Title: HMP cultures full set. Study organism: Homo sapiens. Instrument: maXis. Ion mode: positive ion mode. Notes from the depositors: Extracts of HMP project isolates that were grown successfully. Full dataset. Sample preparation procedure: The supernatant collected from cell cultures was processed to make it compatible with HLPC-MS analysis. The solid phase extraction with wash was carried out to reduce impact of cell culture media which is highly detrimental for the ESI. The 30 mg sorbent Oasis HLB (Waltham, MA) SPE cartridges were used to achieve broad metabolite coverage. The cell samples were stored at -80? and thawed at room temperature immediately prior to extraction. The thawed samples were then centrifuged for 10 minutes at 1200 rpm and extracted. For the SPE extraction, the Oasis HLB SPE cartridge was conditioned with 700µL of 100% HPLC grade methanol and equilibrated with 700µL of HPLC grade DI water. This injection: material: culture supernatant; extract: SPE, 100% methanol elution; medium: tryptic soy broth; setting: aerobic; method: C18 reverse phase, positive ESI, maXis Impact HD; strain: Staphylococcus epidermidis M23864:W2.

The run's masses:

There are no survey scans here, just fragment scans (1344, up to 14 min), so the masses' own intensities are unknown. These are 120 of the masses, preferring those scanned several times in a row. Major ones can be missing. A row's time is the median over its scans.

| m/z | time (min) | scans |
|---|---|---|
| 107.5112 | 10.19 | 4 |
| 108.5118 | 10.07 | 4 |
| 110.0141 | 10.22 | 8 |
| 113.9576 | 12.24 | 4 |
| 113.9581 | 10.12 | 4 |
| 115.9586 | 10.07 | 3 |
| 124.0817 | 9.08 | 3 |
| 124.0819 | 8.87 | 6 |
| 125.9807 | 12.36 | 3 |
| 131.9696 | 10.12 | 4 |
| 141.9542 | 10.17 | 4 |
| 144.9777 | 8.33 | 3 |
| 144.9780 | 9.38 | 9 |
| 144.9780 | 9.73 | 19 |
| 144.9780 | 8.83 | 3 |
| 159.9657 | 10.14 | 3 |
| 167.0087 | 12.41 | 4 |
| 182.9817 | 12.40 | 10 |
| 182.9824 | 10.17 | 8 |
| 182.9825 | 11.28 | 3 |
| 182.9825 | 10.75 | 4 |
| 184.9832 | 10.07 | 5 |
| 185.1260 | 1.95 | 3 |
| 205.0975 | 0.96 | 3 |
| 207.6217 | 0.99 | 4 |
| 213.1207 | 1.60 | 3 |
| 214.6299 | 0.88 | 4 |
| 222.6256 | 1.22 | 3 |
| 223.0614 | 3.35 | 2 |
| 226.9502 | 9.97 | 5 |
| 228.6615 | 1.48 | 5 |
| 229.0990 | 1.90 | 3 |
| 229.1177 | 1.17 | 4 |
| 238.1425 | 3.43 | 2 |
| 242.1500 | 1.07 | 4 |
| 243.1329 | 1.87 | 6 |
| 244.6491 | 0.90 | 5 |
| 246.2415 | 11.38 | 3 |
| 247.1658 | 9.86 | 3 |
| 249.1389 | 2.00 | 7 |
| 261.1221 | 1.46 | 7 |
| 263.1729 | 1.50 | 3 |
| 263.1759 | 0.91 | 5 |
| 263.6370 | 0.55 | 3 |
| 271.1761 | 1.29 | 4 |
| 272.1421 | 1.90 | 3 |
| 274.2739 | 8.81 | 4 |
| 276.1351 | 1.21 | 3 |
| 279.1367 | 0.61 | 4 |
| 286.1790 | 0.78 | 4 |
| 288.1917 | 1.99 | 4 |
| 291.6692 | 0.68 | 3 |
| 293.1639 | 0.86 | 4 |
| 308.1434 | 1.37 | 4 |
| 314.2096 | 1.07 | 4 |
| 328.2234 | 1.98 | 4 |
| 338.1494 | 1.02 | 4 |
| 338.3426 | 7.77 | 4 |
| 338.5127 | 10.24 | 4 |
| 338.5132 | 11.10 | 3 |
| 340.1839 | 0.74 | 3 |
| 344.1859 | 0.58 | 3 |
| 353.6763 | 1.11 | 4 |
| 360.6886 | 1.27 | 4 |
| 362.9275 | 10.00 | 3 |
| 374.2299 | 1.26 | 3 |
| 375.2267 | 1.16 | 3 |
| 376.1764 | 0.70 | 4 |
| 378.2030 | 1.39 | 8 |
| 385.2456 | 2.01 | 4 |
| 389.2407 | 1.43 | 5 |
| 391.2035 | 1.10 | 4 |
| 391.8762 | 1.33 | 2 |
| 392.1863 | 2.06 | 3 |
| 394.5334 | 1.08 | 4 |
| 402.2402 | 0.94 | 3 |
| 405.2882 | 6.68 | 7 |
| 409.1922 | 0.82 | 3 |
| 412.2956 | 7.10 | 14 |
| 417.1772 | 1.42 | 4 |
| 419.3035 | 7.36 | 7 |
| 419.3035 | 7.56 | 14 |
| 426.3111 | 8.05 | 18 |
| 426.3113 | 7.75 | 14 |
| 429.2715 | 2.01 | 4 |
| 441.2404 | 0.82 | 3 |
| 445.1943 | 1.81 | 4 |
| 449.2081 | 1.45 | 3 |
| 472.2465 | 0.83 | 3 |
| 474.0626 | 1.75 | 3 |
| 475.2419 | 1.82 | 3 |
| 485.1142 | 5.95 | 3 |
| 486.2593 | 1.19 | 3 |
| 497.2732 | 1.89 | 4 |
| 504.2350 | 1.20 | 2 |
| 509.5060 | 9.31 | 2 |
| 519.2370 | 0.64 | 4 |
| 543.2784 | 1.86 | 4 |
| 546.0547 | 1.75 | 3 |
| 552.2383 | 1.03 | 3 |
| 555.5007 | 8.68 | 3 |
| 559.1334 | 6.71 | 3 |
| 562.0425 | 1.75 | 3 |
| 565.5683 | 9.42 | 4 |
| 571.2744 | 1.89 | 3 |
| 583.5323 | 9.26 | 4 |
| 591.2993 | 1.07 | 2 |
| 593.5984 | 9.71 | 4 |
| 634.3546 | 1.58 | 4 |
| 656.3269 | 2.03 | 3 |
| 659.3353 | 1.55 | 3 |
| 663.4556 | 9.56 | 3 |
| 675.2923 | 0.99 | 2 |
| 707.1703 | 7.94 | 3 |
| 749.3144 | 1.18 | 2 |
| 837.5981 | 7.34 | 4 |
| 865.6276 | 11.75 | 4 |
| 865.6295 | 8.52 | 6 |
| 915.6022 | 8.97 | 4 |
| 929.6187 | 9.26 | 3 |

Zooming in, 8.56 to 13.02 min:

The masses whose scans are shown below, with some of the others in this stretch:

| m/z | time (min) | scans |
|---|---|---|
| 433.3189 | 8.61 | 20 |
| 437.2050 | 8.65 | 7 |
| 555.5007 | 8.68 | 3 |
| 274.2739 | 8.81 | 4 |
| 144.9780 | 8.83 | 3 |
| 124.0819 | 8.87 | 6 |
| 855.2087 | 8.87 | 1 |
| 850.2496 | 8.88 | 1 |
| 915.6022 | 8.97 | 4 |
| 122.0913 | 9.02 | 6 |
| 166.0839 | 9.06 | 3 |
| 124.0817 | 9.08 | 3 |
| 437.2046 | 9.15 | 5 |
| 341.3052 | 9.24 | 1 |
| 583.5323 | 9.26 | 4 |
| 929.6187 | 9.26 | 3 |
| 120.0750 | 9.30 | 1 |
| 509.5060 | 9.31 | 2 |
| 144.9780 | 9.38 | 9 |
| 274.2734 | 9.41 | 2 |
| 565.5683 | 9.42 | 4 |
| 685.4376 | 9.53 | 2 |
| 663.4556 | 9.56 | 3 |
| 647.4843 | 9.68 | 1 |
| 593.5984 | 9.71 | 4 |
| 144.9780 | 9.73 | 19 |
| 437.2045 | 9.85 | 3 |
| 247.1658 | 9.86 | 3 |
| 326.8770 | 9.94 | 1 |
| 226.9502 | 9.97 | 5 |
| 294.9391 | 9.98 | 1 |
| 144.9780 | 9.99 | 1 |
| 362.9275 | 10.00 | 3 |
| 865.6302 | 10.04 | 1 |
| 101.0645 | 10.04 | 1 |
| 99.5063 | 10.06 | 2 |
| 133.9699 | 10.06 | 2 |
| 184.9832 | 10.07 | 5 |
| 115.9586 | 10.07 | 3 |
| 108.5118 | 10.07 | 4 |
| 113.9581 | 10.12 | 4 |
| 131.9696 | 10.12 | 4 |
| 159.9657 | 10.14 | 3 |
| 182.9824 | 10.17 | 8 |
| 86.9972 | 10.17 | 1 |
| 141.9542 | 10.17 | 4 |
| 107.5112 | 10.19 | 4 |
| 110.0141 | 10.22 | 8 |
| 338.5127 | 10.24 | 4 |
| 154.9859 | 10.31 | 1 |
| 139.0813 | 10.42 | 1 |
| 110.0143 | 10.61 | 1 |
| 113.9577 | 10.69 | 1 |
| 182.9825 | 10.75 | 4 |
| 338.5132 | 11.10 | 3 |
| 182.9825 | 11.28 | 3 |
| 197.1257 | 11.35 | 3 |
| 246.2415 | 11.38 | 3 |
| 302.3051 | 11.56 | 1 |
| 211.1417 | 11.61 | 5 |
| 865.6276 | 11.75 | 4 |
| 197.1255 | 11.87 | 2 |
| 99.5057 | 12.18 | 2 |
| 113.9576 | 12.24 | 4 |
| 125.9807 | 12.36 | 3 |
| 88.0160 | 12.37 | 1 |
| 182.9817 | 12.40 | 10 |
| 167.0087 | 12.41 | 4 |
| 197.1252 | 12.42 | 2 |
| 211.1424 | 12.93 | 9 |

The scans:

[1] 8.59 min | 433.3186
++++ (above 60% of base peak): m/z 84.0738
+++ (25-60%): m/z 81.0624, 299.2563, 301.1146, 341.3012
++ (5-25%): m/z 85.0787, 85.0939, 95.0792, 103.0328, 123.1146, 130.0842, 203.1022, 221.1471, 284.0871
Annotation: No confident formula. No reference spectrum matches.

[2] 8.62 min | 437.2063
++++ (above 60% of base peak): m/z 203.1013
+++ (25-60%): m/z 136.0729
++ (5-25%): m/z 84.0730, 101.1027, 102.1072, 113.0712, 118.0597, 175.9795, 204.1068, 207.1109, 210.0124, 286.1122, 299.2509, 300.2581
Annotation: Low-mass fragments fit 113.0712 C5H9N2O+. No confident formula. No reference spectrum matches.

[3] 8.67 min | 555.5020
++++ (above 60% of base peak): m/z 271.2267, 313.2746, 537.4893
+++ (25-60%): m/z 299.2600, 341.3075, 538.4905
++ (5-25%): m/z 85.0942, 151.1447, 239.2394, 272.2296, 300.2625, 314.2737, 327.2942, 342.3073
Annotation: Best ion formula, uncertain: C34H67O5+.
Peaks:
- 271.2267: C16H31O3+
- 313.2746: C19H37O3+
- 537.4893: C34H65O4+

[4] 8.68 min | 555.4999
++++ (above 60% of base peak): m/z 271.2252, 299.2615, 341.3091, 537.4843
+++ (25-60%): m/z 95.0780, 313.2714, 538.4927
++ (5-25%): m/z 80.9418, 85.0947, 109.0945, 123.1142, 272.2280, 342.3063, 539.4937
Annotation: Best ion formula, uncertain: C34H67O5+. This scan alone may not settle the call. Some main peaks are unassigned, so the spectrum may be mixed.

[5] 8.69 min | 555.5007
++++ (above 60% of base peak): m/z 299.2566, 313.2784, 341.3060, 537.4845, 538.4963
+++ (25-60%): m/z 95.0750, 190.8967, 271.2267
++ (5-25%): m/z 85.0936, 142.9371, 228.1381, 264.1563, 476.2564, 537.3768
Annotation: Best ion formula, uncertain: C34H67O5+.
Peaks:
- 271.2267: C16H31O3+
- 299.2566: C18H35O3+
- 341.3060: C21H41O3+
- 537.4845: C34H65O4+

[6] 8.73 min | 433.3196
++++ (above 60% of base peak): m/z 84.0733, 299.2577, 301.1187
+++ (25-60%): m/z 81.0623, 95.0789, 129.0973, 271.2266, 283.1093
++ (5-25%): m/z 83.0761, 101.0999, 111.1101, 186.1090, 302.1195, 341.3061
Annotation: No confident formula. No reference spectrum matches.

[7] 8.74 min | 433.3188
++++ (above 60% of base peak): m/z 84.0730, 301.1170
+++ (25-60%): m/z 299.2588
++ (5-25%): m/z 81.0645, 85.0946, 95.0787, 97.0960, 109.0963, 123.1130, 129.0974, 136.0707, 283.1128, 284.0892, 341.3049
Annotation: No confident formula. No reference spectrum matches.

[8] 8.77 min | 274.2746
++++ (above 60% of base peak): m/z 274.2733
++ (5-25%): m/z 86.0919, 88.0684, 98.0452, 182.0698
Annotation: Best ion formula, uncertain: C16H36NO2+.

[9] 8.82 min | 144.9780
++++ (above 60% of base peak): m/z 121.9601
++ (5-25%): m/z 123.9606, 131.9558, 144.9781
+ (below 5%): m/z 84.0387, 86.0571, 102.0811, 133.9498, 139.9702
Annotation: Likely inorganic or metal-containing ion. This scan alone may not settle the call.

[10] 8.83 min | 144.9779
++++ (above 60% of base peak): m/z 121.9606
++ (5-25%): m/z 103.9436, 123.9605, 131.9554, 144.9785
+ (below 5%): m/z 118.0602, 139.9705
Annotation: Likely inorganic or metal-containing ion.

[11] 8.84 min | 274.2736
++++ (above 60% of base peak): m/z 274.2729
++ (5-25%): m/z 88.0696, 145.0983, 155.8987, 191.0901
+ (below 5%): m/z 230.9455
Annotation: Best ion formula, uncertain: C16H36NO2+.

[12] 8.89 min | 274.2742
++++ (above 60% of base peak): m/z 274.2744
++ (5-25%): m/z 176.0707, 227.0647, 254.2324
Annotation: Best ion formula, uncertain: C16H36NO2+.

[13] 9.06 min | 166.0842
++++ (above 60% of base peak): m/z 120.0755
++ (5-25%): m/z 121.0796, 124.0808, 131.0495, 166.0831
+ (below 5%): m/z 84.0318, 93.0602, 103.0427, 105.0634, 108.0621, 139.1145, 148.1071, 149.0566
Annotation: Best ion formula, uncertain: C7H13NNaO2+. This scan alone may not settle the call.

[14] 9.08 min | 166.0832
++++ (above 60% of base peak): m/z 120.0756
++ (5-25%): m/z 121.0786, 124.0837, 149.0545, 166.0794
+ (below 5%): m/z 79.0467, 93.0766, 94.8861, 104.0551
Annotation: Best ion formula, uncertain: C7H13NNaO2+. This scan alone may not settle the call.

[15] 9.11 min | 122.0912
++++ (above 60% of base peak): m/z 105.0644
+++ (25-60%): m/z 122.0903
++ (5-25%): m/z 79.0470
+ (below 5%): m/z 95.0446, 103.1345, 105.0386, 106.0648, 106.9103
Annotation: Neutral losses: NH3 to 105.0644. Low-mass fragments fit 105.0644 C3H9N2O2+. No confident formula. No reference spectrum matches.

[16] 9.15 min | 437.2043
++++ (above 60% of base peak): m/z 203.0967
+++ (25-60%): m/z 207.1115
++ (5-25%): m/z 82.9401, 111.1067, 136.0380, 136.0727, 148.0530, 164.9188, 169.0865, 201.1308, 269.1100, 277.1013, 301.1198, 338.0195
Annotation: Best ion formula, uncertain: C20H29N4O7+. This scan alone may not settle the call.

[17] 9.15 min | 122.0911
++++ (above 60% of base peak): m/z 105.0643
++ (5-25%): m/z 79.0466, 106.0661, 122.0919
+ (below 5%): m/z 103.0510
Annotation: Neutral losses: NH3 to 105.0643. Low-mass fragments fit 105.0643 C3H9N2O2+. No confident formula. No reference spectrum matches.

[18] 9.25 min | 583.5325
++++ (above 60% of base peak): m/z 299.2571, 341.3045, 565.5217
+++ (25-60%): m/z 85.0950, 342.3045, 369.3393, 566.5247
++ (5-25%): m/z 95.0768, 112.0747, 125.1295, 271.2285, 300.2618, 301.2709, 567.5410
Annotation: Best ion formula, uncertain: C36H71O5+.
Peaks:
- 299.2571: C18H35O3+
- 301.2709: C18H37O3+
- 341.3045: C21H41O3+
- 565.5217: C36H69O4+

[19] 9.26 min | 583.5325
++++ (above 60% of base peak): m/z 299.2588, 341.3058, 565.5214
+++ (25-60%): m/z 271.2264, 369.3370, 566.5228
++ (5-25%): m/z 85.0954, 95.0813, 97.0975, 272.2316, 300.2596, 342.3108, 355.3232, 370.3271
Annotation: Best ion formula, uncertain: C36H71O5+.
Peaks:
- 271.2264: C16H31O3+
- 299.2588: C18H35O3+
- 341.3058: C21H41O3+
- 369.3370: C23H45O3+
- 565.5214: C36H69O4+

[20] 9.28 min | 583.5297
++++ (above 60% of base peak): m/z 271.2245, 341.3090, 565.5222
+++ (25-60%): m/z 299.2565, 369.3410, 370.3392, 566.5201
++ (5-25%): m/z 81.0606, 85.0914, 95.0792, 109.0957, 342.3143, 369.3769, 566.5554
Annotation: Best ion formula, uncertain: C36H71O5+.

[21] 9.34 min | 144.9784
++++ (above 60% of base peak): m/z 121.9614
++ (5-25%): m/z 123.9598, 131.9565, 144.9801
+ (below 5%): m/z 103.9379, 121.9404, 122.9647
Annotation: Likely inorganic or metal-containing ion.

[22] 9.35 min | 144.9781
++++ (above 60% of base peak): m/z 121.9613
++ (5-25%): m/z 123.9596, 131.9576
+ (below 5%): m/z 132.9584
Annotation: Likely inorganic or metal-containing ion. This scan alone may not settle the call.

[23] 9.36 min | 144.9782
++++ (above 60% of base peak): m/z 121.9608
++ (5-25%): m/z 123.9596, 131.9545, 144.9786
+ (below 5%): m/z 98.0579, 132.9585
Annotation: Likely inorganic or metal-containing ion. This scan alone may not settle the call.

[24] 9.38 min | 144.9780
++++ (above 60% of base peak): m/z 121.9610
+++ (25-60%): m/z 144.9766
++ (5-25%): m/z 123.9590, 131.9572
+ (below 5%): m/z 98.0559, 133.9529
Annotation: Likely inorganic or metal-containing ion. This scan alone may not settle the call.

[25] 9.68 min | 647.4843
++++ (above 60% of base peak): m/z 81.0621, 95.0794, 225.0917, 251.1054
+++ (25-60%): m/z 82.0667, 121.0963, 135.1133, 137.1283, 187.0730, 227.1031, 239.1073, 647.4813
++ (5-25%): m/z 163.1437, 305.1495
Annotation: Low-mass fragments fit 121.0963 C4H13N2O2+. No confident formula. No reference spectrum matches.

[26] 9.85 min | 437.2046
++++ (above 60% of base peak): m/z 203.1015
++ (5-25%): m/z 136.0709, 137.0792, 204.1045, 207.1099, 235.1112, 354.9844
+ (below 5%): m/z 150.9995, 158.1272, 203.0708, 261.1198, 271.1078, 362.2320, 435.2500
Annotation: Ion C20H29N4O7+, likely [M+H]+ of C20H28N4O7; structure open.
Structure candidates for C20H28N4O7 [M+H]+, most likely first:
- CC(N)C(=O)NC(Cc1ccc(O)cc1)C(=O)N1CCCC1C(=O)NC(CO)C(=O)O (in silico): 0.21
- something else: 0.79
Peaks:
- 136.0709: C3H10N3O3+
- 158.1272: C7H16N3O+
- 203.1015: C8H15N2O4+
- 235.1112: C17H15O+
- 271.1078: C15H15N2O3+

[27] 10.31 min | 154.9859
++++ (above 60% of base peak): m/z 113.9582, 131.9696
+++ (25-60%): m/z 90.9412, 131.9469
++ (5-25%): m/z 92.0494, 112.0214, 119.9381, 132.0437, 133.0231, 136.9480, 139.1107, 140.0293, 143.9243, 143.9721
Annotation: No confident formula. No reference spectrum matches.

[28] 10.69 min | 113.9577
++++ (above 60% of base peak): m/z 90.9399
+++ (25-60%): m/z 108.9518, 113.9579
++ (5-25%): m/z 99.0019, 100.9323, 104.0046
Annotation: Likely inorganic or metal-containing ion.

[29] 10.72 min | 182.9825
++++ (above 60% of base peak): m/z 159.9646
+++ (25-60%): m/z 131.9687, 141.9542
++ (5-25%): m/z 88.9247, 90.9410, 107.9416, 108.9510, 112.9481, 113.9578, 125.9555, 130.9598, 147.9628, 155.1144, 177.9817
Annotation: Likely inorganic or metal-containing ion.

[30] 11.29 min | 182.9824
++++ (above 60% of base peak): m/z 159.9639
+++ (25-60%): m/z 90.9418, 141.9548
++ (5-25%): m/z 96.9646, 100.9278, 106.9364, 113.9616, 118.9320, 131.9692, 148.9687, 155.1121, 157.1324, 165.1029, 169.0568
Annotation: Likely inorganic or metal-containing ion. This scan alone may not settle the call.

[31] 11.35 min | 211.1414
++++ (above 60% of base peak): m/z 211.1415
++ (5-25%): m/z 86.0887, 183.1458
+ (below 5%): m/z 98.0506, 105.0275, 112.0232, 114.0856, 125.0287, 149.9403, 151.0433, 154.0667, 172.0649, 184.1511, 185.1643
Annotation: Neutral losses: CO to 183.1458. No confident formula. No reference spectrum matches.

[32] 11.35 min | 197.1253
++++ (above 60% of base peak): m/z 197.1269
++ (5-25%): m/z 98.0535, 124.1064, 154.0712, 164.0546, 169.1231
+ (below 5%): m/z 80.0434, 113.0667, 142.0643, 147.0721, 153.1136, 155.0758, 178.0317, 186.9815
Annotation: No confident formula. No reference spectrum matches.

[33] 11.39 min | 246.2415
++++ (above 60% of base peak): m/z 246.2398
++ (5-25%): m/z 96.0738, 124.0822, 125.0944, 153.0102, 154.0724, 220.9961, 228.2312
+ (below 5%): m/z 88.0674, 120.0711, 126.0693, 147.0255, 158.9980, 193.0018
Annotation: The ion is C14H32NO2+. This scan alone may not settle the call.

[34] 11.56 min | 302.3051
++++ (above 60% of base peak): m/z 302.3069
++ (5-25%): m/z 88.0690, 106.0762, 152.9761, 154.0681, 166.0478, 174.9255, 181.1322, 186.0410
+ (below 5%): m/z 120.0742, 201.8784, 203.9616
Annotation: Best ion formula, uncertain: C18H40NO2+.

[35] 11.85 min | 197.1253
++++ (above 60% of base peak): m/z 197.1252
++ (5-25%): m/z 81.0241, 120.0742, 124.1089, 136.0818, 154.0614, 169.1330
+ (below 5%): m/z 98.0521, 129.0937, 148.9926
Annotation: Best ion formula, uncertain: C8H18N2NaO2+. This scan alone may not settle the call.

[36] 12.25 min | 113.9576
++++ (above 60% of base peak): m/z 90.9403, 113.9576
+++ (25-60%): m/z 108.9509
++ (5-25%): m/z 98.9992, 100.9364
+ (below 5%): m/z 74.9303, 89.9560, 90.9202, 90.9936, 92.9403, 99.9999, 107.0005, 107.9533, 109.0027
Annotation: Likely inorganic or metal-containing ion.

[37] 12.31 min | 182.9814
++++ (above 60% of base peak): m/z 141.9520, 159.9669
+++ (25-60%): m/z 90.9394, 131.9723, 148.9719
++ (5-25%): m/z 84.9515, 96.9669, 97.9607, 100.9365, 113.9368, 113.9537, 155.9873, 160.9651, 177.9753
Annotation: Likely inorganic or metal-containing ion. This scan alone may not settle the call.

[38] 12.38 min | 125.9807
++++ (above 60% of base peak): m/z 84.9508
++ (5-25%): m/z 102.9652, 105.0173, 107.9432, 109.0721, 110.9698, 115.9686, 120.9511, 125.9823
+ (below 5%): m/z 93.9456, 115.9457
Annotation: Likely inorganic or metal-containing ion. This scan alone may not settle the call.

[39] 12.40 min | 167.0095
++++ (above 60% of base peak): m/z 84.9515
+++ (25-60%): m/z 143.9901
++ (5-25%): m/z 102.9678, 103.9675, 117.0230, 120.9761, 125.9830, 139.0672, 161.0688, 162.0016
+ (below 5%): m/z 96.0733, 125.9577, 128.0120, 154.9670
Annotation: Likely inorganic or metal-containing ion.

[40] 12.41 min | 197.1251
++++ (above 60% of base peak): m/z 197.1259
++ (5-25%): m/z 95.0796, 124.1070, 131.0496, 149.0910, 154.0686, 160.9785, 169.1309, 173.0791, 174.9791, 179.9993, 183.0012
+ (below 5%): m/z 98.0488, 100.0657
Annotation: Neutral losses: CO to 169.1309. Low-mass fragments fit 149.0910 C5H13N2O3+. No confident formula. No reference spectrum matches.

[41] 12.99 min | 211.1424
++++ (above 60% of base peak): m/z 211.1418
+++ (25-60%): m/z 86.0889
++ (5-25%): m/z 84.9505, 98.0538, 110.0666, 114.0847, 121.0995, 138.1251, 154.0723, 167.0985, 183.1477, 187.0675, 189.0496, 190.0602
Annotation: The ion is C11H19N2O2+. This scan alone may not settle the call.

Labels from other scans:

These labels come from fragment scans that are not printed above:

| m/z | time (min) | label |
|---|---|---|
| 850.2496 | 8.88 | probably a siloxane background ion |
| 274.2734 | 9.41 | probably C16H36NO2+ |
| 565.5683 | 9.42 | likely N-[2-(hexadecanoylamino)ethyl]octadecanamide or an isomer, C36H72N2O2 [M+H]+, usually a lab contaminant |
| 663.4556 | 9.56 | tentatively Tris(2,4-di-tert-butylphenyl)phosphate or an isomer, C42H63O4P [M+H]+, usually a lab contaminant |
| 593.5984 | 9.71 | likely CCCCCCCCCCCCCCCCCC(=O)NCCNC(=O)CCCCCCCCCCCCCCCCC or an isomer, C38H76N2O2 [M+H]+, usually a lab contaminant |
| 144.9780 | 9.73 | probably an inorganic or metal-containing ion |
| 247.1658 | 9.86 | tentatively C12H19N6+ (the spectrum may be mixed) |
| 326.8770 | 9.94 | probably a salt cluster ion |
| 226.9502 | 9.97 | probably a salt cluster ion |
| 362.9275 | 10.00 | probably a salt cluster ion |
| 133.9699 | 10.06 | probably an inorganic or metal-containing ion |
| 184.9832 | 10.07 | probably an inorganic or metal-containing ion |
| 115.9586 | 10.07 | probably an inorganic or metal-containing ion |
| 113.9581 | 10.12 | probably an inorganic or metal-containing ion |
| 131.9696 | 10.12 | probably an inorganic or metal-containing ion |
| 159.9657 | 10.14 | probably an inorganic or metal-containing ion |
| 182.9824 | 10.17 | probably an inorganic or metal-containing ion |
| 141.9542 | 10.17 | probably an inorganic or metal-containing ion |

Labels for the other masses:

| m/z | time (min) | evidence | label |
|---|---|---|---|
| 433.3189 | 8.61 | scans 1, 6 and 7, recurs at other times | not assigned (perhaps background, or a peak's tail) |
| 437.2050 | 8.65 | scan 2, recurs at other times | not assigned (perhaps background, or a peak's tail) |
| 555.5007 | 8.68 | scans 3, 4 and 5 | tentatively C34H67O5+ |
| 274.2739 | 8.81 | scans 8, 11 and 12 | tentatively C16H36NO2+ |
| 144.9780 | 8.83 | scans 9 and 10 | probably an inorganic or metal-containing ion |
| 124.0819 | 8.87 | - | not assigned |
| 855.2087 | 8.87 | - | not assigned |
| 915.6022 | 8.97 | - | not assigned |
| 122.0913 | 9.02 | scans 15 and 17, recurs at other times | not assigned (perhaps background, or a peak's tail) |
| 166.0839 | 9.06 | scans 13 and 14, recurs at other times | tentatively C7H13NNaO2+ (perhaps background, or a peak's tail) |
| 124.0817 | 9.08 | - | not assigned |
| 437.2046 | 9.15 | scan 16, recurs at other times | tentatively C20H29N4O7+ (perhaps background, or a peak's tail) |
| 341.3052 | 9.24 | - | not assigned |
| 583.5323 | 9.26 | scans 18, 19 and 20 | tentatively C36H71O5+ |
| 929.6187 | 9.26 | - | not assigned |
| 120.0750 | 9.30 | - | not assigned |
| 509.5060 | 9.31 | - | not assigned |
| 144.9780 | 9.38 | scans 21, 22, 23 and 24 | probably an inorganic or metal-containing ion |
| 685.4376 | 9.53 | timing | probably [M+Na]+ of the molecule that gives 663.4556 (tentatively Tris(2,4-di-tert-butylphenyl)phosphate or an isomer), usually a lab contaminant |
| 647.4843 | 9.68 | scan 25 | not assigned |
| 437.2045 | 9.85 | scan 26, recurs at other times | probably C20H28N4O7 [M+H]+ (perhaps background, or a peak's tail) |
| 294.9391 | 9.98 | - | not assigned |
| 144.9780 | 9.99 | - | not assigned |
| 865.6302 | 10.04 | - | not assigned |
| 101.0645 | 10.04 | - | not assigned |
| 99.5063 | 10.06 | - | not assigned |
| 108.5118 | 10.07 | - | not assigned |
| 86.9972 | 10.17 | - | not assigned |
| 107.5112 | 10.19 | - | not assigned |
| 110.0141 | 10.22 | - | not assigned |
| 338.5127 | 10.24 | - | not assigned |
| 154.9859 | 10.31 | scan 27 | not assigned |
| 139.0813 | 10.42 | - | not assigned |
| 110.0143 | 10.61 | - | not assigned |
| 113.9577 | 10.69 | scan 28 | probably an inorganic or metal-containing ion |
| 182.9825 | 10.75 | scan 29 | probably an inorganic or metal-containing ion |
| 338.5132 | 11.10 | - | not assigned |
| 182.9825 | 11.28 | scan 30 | probably an inorganic or metal-containing ion |
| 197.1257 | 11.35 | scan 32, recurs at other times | not assigned (perhaps background, or a peak's tail) |
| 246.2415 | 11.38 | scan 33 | probably C14H32NO2+ |
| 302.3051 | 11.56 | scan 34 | tentatively C18H40NO2+ |
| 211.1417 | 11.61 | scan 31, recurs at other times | not assigned (perhaps background, or a peak's tail) |
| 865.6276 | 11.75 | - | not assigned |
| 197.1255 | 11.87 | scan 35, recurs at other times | tentatively C8H18N2NaO2+ (perhaps background, or a peak's tail) |
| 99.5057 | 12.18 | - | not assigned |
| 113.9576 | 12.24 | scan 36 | probably an inorganic or metal-containing ion |
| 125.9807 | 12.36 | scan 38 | probably an inorganic or metal-containing ion |
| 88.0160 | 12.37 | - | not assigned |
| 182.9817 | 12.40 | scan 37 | probably an inorganic or metal-containing ion |
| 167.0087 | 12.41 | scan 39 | probably an inorganic or metal-containing ion |
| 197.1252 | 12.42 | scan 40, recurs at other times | not assigned (perhaps background, or a peak's tail) |
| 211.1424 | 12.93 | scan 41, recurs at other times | probably C11H19N2O2+ (perhaps background, or a peak's tail) |

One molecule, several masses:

- At 9.56 min, 2 masses probably come from one molecule, tentatively Tris(2,4-di-tert-butylphenyl)phosphate or an isomer (C42H63O4P), usually a lab contaminant: 663.4556 [M+H]+ and 685.4376 [M+Na]+.